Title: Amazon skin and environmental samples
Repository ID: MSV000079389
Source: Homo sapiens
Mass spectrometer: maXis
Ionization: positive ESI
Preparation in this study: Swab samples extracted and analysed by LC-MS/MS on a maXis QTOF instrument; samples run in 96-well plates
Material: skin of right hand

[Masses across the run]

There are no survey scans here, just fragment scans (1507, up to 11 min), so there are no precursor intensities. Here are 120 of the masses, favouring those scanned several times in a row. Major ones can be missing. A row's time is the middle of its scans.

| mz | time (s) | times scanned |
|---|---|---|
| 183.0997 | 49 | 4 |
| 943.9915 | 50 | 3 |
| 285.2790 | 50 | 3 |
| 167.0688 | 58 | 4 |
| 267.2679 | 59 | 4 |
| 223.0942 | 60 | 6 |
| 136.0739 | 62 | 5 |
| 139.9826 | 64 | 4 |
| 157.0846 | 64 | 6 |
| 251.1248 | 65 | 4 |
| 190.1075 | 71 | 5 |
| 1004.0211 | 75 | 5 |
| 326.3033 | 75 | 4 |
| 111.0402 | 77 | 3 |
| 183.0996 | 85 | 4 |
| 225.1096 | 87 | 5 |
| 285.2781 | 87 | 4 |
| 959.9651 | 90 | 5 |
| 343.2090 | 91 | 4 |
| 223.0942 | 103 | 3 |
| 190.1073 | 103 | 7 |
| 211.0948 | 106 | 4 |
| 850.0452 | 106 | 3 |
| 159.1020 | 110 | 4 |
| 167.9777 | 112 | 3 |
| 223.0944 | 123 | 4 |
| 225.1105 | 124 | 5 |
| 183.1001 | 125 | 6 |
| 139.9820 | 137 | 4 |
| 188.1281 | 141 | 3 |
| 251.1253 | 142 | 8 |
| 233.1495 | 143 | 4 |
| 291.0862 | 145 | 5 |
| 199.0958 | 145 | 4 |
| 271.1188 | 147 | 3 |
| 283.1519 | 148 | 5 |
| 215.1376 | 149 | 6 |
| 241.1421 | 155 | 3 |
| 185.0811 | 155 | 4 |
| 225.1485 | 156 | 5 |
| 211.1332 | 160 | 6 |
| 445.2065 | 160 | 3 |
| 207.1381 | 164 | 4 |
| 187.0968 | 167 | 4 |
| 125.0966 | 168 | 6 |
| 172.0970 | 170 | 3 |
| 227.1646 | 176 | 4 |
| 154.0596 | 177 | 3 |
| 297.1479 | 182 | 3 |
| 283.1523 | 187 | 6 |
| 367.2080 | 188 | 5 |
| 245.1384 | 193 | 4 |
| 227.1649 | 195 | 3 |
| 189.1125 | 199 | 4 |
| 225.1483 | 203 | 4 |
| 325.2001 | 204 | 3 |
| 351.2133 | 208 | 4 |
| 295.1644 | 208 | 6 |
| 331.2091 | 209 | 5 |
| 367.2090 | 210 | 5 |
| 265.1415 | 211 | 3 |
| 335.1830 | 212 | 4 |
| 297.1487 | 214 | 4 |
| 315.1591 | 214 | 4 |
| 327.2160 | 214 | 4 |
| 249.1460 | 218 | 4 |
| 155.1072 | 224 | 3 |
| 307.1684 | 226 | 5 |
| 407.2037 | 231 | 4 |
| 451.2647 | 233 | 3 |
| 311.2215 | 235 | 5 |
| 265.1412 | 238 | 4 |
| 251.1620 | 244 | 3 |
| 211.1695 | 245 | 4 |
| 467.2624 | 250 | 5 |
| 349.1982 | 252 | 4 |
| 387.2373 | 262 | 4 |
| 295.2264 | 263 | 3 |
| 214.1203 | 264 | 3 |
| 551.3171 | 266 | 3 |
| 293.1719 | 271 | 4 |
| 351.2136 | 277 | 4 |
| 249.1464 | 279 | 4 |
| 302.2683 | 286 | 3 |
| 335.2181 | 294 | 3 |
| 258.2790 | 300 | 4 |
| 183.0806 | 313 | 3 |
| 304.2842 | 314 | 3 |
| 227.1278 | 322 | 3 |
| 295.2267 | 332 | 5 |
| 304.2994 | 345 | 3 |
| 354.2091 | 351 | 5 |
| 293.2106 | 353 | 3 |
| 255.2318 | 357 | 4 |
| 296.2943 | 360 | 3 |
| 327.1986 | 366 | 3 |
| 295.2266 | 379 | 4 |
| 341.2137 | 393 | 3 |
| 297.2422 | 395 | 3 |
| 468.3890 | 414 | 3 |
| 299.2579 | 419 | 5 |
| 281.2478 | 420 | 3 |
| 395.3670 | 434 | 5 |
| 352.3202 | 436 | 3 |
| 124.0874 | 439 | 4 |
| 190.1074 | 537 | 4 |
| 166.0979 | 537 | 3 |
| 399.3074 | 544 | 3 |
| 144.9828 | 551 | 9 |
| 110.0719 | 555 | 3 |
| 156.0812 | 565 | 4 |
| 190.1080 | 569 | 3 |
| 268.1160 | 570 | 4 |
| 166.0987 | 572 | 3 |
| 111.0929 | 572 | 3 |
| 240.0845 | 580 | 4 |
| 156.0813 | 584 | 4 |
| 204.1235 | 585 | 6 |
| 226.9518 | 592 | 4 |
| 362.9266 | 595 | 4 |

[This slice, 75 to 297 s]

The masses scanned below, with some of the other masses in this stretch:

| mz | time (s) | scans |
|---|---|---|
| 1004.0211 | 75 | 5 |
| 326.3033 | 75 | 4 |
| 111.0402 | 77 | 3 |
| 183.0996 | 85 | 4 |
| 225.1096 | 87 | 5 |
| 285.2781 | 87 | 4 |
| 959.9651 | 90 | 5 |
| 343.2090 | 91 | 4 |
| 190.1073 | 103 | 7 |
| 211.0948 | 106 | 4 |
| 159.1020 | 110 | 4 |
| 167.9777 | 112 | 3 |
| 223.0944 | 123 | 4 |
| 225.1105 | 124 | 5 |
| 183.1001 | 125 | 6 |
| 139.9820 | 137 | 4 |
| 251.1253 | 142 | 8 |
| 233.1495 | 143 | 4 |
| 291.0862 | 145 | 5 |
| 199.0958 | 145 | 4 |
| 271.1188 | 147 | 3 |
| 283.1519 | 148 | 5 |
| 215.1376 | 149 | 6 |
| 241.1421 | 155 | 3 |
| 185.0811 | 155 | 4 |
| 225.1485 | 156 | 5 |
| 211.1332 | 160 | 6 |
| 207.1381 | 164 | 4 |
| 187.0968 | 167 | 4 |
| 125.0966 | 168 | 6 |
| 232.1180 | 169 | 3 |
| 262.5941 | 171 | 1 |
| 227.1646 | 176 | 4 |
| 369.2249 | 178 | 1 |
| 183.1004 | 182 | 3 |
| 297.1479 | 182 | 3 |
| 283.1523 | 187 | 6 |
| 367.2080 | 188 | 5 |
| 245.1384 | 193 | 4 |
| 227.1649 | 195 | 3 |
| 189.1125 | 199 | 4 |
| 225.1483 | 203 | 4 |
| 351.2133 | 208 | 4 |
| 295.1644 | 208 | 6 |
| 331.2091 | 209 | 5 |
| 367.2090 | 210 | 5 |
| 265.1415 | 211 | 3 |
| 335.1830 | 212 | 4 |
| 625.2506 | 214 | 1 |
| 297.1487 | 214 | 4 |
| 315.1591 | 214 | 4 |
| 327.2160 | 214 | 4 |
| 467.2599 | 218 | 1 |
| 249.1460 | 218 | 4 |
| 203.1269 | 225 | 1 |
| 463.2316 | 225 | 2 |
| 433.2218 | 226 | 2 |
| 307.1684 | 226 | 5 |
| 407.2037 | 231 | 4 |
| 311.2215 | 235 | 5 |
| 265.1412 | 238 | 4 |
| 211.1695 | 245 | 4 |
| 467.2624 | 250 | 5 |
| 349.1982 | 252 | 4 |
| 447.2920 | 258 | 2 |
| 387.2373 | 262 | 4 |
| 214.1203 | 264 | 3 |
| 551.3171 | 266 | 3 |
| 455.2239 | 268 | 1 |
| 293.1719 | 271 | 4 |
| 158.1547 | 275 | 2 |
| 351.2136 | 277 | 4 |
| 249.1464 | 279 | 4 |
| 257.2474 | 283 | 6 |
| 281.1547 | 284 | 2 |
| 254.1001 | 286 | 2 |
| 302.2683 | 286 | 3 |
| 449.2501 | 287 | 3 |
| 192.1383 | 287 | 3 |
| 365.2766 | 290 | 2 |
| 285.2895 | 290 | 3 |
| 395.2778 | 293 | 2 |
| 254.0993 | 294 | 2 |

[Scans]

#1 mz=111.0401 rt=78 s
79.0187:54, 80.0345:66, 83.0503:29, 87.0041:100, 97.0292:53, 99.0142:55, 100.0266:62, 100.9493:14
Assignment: No formula scored well. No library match.

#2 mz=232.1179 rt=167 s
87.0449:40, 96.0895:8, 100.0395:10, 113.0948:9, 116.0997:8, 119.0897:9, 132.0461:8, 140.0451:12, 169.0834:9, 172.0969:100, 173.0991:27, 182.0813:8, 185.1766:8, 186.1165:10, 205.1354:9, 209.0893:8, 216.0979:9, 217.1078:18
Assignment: The ion is C10H18NO5+.
Peak formulas, by exact mass: 182.0813 C9H12NO3+ | 172.0969 C8H14NO3+ | 100.0395 C4H6NO2+ | 87.0449 C4H7O2+
Chance of each structure for C10H17NO5 [M+H]+: 2-[acetyl(2-acetyloxyethyl)amino]ethyl acetate, CC(=O)OCCN(CCOC(C)=O)C(C)=O (0.19) | CC(=O)OC1CCC[N+]2([O-])CC(O)C(O)C12 (in silico) (0.03) | other (0.78)

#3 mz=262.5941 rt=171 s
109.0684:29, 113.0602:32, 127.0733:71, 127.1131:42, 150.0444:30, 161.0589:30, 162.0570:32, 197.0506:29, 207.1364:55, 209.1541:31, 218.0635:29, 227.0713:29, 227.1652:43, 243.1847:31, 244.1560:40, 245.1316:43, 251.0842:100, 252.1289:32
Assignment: No formula scored well. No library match.

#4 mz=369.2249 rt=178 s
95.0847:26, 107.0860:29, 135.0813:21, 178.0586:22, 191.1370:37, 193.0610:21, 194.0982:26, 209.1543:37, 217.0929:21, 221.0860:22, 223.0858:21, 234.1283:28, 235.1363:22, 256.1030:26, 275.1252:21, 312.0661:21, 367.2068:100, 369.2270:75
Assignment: Fragments with one fitting formula: 135.0813 C9H11O+, 107.0860 C8H11+, 95.0847 C7H11+. No formula scored well. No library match.

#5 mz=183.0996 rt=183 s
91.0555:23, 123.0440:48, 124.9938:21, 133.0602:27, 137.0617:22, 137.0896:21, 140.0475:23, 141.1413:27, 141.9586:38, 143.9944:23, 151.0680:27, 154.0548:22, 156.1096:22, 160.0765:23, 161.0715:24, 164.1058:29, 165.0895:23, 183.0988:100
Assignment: Tentative composition C6H11N6O+. A better scan would help confirm this. Much of the strong signal is not assigned to this ion.

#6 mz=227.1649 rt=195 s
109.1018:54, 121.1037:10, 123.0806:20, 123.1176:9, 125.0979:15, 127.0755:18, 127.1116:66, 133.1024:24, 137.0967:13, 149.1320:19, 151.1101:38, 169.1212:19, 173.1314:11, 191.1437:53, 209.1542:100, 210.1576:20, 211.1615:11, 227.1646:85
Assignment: Likely formula C13H22O3 ([M+H]+, ion C13H23O3+).
Peak formulas, by exact mass: 227.1646 C13H23O3+ precursor | 209.1542 C13H21O2+ | 191.1437 C13H19O+ | 173.1314 C13H17+ | 149.1320 C11H17+ | 137.0967 C9H13O+ | 127.1116 C8H15O+ | 127.0755 C7H11O2+ | 123.1176 C9H15+ | 123.0806 C8H11O+ | 109.1018 C8H13+

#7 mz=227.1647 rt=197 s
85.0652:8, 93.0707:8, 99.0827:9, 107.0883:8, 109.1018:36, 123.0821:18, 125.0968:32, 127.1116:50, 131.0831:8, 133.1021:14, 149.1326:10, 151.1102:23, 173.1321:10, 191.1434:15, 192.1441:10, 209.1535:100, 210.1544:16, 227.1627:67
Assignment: The ion is C13H23O3+.
Peak formulas, by exact mass: 227.1627 C13H23O3+ precursor | 209.1535 C13H21O2+ | 191.1434 C13H19O+ | 173.1321 C13H17+ | 149.1326 C11H17+ | 133.1021 C10H13+ | 127.1116 C8H15O+ | 125.0968 C8H13O+ | 109.1018 C8H13+ | 93.0707 C7H9+ | 85.0652 C5H9O+

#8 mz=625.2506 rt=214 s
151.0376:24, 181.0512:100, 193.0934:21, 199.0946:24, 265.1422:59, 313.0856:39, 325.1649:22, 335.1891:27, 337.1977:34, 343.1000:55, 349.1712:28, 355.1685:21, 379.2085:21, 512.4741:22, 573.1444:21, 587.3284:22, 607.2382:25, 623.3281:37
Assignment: Tentative composition C30H41O14+. A better scan would help confirm this.

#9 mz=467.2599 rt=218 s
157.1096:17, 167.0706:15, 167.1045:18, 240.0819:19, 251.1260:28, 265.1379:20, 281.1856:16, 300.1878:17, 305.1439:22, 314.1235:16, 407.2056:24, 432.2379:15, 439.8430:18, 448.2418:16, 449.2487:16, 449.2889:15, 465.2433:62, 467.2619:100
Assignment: Losses from the precursor: H2O to 449.2487. No formula scored well. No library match.

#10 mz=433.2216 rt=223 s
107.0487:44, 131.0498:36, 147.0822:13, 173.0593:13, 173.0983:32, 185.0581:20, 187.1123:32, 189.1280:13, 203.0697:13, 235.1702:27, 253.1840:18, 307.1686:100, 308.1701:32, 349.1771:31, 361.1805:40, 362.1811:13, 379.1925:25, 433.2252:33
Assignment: Likely formula C24H32O7 ([M+H]+, ion C24H33O7+).
Peak formulas, by exact mass: 433.2252 C24H33O7+ precursor | 379.1925 C24H27O4+ | 361.1805 C24H25O3+ | 307.1686 C21H23O2+ | 235.1702 C15H23O2+ | 203.0697 C12H11O3+ | 189.1280 C13H17O+ | 187.1123 C13H15O+ | 173.0593 C11H9O2+ | 131.0498 C9H7O+ | 107.0487 C7H7O+

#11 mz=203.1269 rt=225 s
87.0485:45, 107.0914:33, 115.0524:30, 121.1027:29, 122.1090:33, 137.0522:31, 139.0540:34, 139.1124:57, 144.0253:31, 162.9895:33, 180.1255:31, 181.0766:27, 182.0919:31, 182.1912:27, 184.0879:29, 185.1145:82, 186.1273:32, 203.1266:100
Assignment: The ion is C10H19O4+. A better scan would help confirm this. Much of the strong signal is not assigned to this ion.

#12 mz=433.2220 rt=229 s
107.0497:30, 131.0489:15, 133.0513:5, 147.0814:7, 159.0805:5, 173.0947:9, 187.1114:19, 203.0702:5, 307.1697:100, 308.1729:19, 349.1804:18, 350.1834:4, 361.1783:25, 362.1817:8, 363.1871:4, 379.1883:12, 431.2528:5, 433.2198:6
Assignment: Likely formula C24H32O7 ([M+H]+, ion C24H33O7+).
Peak formulas, by exact mass: 433.2198 C24H33O7+ precursor | 379.1883 C24H27O4+ | 361.1783 C24H25O3+ | 349.1804 C23H25O3+ | 307.1697 C21H23O2+ | 203.0702 C12H11O3+ | 187.1114 C13H15O+ | 159.0805 C11H11O+ | 147.0814 C10H11O+ | 131.0489 C9H7O+ | 107.0497 C7H7O+

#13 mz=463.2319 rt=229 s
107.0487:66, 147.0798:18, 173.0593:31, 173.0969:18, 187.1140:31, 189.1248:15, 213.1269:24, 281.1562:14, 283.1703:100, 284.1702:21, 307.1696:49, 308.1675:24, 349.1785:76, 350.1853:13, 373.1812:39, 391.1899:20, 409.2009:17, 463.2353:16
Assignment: Likely formula C25H34O8 ([M+H]+, ion C25H35O8+).
Peak formulas, by exact mass: 463.2353 C25H35O8+ precursor | 409.2009 C25H29O5+ | 391.1899 C25H27O4+ | 373.1812 C25H25O3+ | 350.1853 C23H26O3+• | 349.1785 C23H25O3+ | 283.1703 C19H23O2+ | 213.1269 C15H17O+ | 173.0969 C12H13O+ | 173.0593 C11H9O2+ | 147.0798 C10H11O+ | 107.0487 C7H7O+
Chance of each structure for C25H34O8 [M+H]+: OCC1OC(OC(CCCCc2ccc(O)cc2)CCc2ccc(O)cc2)C(O)C(O)C1O (0.10) | other (0.90)

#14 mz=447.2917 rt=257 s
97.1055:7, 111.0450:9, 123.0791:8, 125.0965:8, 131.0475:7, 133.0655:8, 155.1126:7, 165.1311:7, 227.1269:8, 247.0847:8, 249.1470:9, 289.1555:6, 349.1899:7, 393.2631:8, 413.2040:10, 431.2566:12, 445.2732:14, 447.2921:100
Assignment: Tentative composition C21H44NaO8+. This ion alone may not settle the call.

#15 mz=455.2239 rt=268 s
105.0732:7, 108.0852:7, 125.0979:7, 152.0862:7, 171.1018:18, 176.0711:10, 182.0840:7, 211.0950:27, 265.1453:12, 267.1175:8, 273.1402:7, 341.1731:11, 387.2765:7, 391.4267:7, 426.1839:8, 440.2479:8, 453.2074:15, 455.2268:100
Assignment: Tentative composition C21H36NaO9+. This ion alone may not settle the call.

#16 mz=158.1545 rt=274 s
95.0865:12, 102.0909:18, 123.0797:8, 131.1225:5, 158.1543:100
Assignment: Likely formula C9H19NO ([M+H]+, ion C9H20NO+).
Peak formulas, by exact mass: 158.1543 C9H20NO+ precursor | 102.0909 C5H12NO+ | 95.0865 C7H11+

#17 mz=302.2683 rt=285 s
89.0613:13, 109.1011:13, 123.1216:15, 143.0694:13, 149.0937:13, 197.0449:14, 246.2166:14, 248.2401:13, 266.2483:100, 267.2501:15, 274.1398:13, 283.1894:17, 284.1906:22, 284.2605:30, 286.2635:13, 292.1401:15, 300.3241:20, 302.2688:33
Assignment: Tentative composition C17H36NO3+. Much of the strong signal is not assigned to this ion.

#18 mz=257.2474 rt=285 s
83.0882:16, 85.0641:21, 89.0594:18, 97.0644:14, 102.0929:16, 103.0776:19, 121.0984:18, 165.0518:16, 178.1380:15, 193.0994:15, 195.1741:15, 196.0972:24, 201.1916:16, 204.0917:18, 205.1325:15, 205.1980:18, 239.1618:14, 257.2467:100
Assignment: Tentative composition C16H33O2+.

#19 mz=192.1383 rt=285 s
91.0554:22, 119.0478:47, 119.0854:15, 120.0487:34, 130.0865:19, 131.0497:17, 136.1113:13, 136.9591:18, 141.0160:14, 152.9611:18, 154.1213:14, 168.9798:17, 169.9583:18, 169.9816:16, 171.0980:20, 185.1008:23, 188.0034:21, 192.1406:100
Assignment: Fragments with one fitting formula: 119.0854 C9H11+. No formula scored well. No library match.

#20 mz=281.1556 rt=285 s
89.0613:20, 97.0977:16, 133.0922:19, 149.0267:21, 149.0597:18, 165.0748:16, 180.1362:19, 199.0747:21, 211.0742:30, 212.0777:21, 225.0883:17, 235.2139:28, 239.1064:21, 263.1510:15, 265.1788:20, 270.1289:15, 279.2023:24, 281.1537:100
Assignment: Tentative composition C19H21O2+. A better scan would help confirm this. Much of the strong signal is not assigned to this ion.

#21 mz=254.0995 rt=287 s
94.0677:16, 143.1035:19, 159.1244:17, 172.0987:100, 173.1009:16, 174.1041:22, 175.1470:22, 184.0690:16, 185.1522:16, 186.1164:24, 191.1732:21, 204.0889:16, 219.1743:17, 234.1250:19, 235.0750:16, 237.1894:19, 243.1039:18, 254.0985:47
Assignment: No formula scored well. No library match.

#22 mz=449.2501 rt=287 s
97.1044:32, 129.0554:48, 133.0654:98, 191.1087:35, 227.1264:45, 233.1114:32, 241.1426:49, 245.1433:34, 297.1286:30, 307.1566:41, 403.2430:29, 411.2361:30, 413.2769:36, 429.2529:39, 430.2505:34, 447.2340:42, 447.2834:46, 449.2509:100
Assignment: Losses from the precursor: CH2O2 to 403.2430. Fragments with one fitting formula: 129.0554 C6H9O3+. No formula scored well. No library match.

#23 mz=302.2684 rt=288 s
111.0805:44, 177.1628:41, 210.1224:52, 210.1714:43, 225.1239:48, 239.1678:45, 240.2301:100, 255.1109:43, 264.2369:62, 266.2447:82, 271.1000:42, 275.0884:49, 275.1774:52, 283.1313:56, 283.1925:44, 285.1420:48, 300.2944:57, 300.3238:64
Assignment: Tentative composition C17H36NO3+. A better scan would help confirm this. Much of the strong signal is not assigned to this ion.

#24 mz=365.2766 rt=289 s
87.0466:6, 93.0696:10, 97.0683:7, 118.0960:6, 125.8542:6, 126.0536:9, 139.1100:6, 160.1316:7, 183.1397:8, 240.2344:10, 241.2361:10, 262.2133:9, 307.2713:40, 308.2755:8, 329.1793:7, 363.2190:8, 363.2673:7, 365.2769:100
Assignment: Tentative composition C19H38N2NaO3+. A better scan would help confirm this.

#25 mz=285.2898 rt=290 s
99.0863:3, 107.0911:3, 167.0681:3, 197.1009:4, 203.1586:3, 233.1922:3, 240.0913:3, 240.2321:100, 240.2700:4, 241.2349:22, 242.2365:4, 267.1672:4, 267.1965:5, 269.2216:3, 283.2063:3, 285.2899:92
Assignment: Tentative composition C17H37N2O+.
Peak formulas, by exact mass: 285.2899 C17H37N2O+ precursor | 240.2700 C16H34N+ | 240.2321 C15H30NO+
Chance of each structure for C17H36N2O [M+H]+: N-[3-(Dimethylamino)propyl]dodecanamide, CCCCCCCCCCCC(=O)NCCCN(C)C (0.12) | N-[2-(dimethylamino)ethyl]tridecanamide, CCCCCCCCCCCCC(=O)NCCN(C)C (0.11) | N-[3-(ethylamino)propyl]dodecanamide, CCCCCCCCCCCC(=O)NCCCNCC (0.04) | other (0.73)

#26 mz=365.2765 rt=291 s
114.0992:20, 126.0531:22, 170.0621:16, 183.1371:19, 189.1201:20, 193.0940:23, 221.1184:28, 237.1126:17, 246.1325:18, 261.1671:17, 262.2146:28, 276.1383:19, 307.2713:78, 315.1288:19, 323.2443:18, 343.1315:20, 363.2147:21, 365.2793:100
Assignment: Tentative composition C19H38N2NaO3+. A better scan would help confirm this.

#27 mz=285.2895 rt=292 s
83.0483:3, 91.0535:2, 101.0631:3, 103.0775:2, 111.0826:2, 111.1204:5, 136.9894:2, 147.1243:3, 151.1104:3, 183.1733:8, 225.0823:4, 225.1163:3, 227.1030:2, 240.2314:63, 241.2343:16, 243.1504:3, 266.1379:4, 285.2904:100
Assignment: Likely formula C17H36N2O ([M+H]+, ion C17H37N2O+).
Peak formulas, by exact mass: 285.2904 C17H37N2O+ precursor | 240.2314 C15H30NO+ | 183.1733 C12H23O+ | 83.0483 C5H7O+
Chance of each structure for C17H36N2O [M+H]+: N-[2-(dimethylamino)ethyl]tridecanamide, CCCCCCCCCCCCC(=O)NCCN(C)C (0.15) | N-[3-(Dimethylamino)propyl]dodecanamide, CCCCCCCCCCCC(=O)NCCCN(C)C (0.10) | N-[3-(ethylamino)propyl]dodecanamide, CCCCCCCCCCCC(=O)NCCCNCC (0.05) | other (0.70)

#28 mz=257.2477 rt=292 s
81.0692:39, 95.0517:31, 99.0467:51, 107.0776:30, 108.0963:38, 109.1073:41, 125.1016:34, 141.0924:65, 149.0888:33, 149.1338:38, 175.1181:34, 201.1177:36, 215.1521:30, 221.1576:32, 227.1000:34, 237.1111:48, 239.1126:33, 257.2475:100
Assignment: Tentative composition C16H33O2+. Much of the strong signal is not assigned to this ion.

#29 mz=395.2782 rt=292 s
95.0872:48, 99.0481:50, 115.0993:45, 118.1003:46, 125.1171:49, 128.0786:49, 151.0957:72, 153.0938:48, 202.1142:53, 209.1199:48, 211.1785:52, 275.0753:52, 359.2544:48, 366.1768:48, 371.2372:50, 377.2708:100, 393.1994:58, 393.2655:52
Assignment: Tentative composition C23H39O5+. A better scan would help confirm this. Much of the strong signal is not assigned to this ion.

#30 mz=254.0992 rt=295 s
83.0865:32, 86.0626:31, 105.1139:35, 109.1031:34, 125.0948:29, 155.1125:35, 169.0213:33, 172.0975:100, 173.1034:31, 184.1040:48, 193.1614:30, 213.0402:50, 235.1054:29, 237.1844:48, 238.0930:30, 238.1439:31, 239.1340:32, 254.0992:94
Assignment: Fragments with one fitting formula: 172.0975 C8H14NO3+, 83.0865 C6H11+. No formula scored well. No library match.

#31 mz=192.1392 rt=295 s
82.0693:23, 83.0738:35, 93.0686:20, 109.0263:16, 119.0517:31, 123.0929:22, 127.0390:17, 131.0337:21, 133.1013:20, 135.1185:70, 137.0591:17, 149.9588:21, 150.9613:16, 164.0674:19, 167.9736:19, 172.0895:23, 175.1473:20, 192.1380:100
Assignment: Likely formula C12H17NO ([M+H]+, ion C12H18NO+). Much of the strong signal is not assigned to this ion.

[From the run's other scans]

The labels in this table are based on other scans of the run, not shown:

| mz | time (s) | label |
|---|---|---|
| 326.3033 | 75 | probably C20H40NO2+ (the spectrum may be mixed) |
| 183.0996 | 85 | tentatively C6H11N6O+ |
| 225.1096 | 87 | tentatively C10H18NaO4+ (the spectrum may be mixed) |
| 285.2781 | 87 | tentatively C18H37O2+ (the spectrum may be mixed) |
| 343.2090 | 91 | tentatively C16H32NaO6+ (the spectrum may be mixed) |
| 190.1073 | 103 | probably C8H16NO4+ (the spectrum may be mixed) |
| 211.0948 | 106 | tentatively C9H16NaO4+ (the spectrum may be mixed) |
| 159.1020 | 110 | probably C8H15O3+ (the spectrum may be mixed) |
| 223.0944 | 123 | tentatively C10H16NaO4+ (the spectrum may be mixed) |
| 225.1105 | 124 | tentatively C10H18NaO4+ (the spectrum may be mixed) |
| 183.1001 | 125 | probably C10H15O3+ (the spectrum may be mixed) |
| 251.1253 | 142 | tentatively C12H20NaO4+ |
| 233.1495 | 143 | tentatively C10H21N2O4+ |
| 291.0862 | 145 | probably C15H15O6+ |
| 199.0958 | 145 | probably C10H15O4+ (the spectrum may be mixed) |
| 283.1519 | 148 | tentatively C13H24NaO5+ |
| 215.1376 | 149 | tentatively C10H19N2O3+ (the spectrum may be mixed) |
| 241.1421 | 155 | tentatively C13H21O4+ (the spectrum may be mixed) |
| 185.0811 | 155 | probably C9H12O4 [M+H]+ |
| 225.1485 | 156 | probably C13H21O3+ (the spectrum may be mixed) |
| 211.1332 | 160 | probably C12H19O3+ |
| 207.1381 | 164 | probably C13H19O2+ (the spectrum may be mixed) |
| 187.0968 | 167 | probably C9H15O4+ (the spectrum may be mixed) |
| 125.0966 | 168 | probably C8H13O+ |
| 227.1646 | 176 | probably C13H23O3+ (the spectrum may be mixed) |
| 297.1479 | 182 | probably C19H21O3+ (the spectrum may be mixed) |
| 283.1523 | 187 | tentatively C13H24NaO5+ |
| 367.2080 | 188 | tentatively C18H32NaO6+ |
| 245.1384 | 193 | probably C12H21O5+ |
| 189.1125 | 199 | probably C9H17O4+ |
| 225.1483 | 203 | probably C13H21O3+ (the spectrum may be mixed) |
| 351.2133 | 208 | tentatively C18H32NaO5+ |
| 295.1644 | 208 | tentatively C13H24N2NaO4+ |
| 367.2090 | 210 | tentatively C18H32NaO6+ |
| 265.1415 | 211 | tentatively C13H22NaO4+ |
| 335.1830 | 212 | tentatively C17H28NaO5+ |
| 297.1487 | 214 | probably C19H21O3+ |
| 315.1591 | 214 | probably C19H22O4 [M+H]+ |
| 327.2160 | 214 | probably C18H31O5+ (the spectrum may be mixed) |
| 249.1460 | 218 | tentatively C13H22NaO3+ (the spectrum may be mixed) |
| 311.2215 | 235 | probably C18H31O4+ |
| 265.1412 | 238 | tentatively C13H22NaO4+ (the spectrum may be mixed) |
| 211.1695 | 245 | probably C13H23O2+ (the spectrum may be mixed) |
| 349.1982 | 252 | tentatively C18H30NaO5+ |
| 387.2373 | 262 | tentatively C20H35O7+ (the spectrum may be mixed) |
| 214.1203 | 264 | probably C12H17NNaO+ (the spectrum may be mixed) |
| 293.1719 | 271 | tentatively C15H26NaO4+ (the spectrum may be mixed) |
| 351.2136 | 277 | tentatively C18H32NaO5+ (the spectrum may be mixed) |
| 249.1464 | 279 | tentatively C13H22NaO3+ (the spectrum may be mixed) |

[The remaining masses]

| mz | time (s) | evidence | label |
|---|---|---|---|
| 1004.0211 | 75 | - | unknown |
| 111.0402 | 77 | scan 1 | unknown |
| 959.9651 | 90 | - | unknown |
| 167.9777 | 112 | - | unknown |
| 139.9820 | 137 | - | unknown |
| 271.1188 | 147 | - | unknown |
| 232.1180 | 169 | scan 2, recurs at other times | C10H18NO5+ (perhaps background, or a peak's tail) |
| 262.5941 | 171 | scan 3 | unknown |
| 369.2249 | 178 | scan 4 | unknown |
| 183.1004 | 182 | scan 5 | tentatively C6H11N6O+ (the spectrum may be mixed) |
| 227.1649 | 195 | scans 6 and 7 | probably C13H22O3 [M+H]+ |
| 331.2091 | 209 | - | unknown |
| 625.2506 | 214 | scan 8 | tentatively C30H41O14+ |
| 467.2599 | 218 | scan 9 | unknown |
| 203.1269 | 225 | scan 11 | probably C10H19O4+ (the spectrum may be mixed) |
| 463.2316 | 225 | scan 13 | probably C25H34O8 [M+H]+ |
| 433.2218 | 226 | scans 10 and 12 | probably C24H32O7 [M+H]+ |
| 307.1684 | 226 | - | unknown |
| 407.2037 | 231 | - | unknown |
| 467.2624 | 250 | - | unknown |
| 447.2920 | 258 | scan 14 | tentatively C21H44NaO8+ |
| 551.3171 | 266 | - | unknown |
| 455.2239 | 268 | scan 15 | tentatively C21H36NaO9+ |
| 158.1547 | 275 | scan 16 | probably C9H19NO [M+H]+ |
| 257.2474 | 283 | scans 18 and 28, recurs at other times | tentatively C16H33O2+ (perhaps background, or a peak's tail) |
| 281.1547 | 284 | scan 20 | tentatively C19H21O2+ (the spectrum may be mixed) |
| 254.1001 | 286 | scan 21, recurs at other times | unknown (perhaps background, or a peak's tail) |
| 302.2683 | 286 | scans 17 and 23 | tentatively C17H36NO3+ (the spectrum may be mixed) |
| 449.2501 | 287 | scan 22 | unknown |
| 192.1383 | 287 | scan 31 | probably C12H17NO [M+H]+ (the spectrum may be mixed) |
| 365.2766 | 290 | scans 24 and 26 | tentatively C19H38N2NaO3+ |
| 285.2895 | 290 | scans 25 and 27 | probably C17H36N2O [M+H]+ |
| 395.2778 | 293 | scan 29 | tentatively C23H39O5+ (the spectrum may be mixed) |
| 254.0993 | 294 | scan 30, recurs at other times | unknown (perhaps background, or a peak's tail) |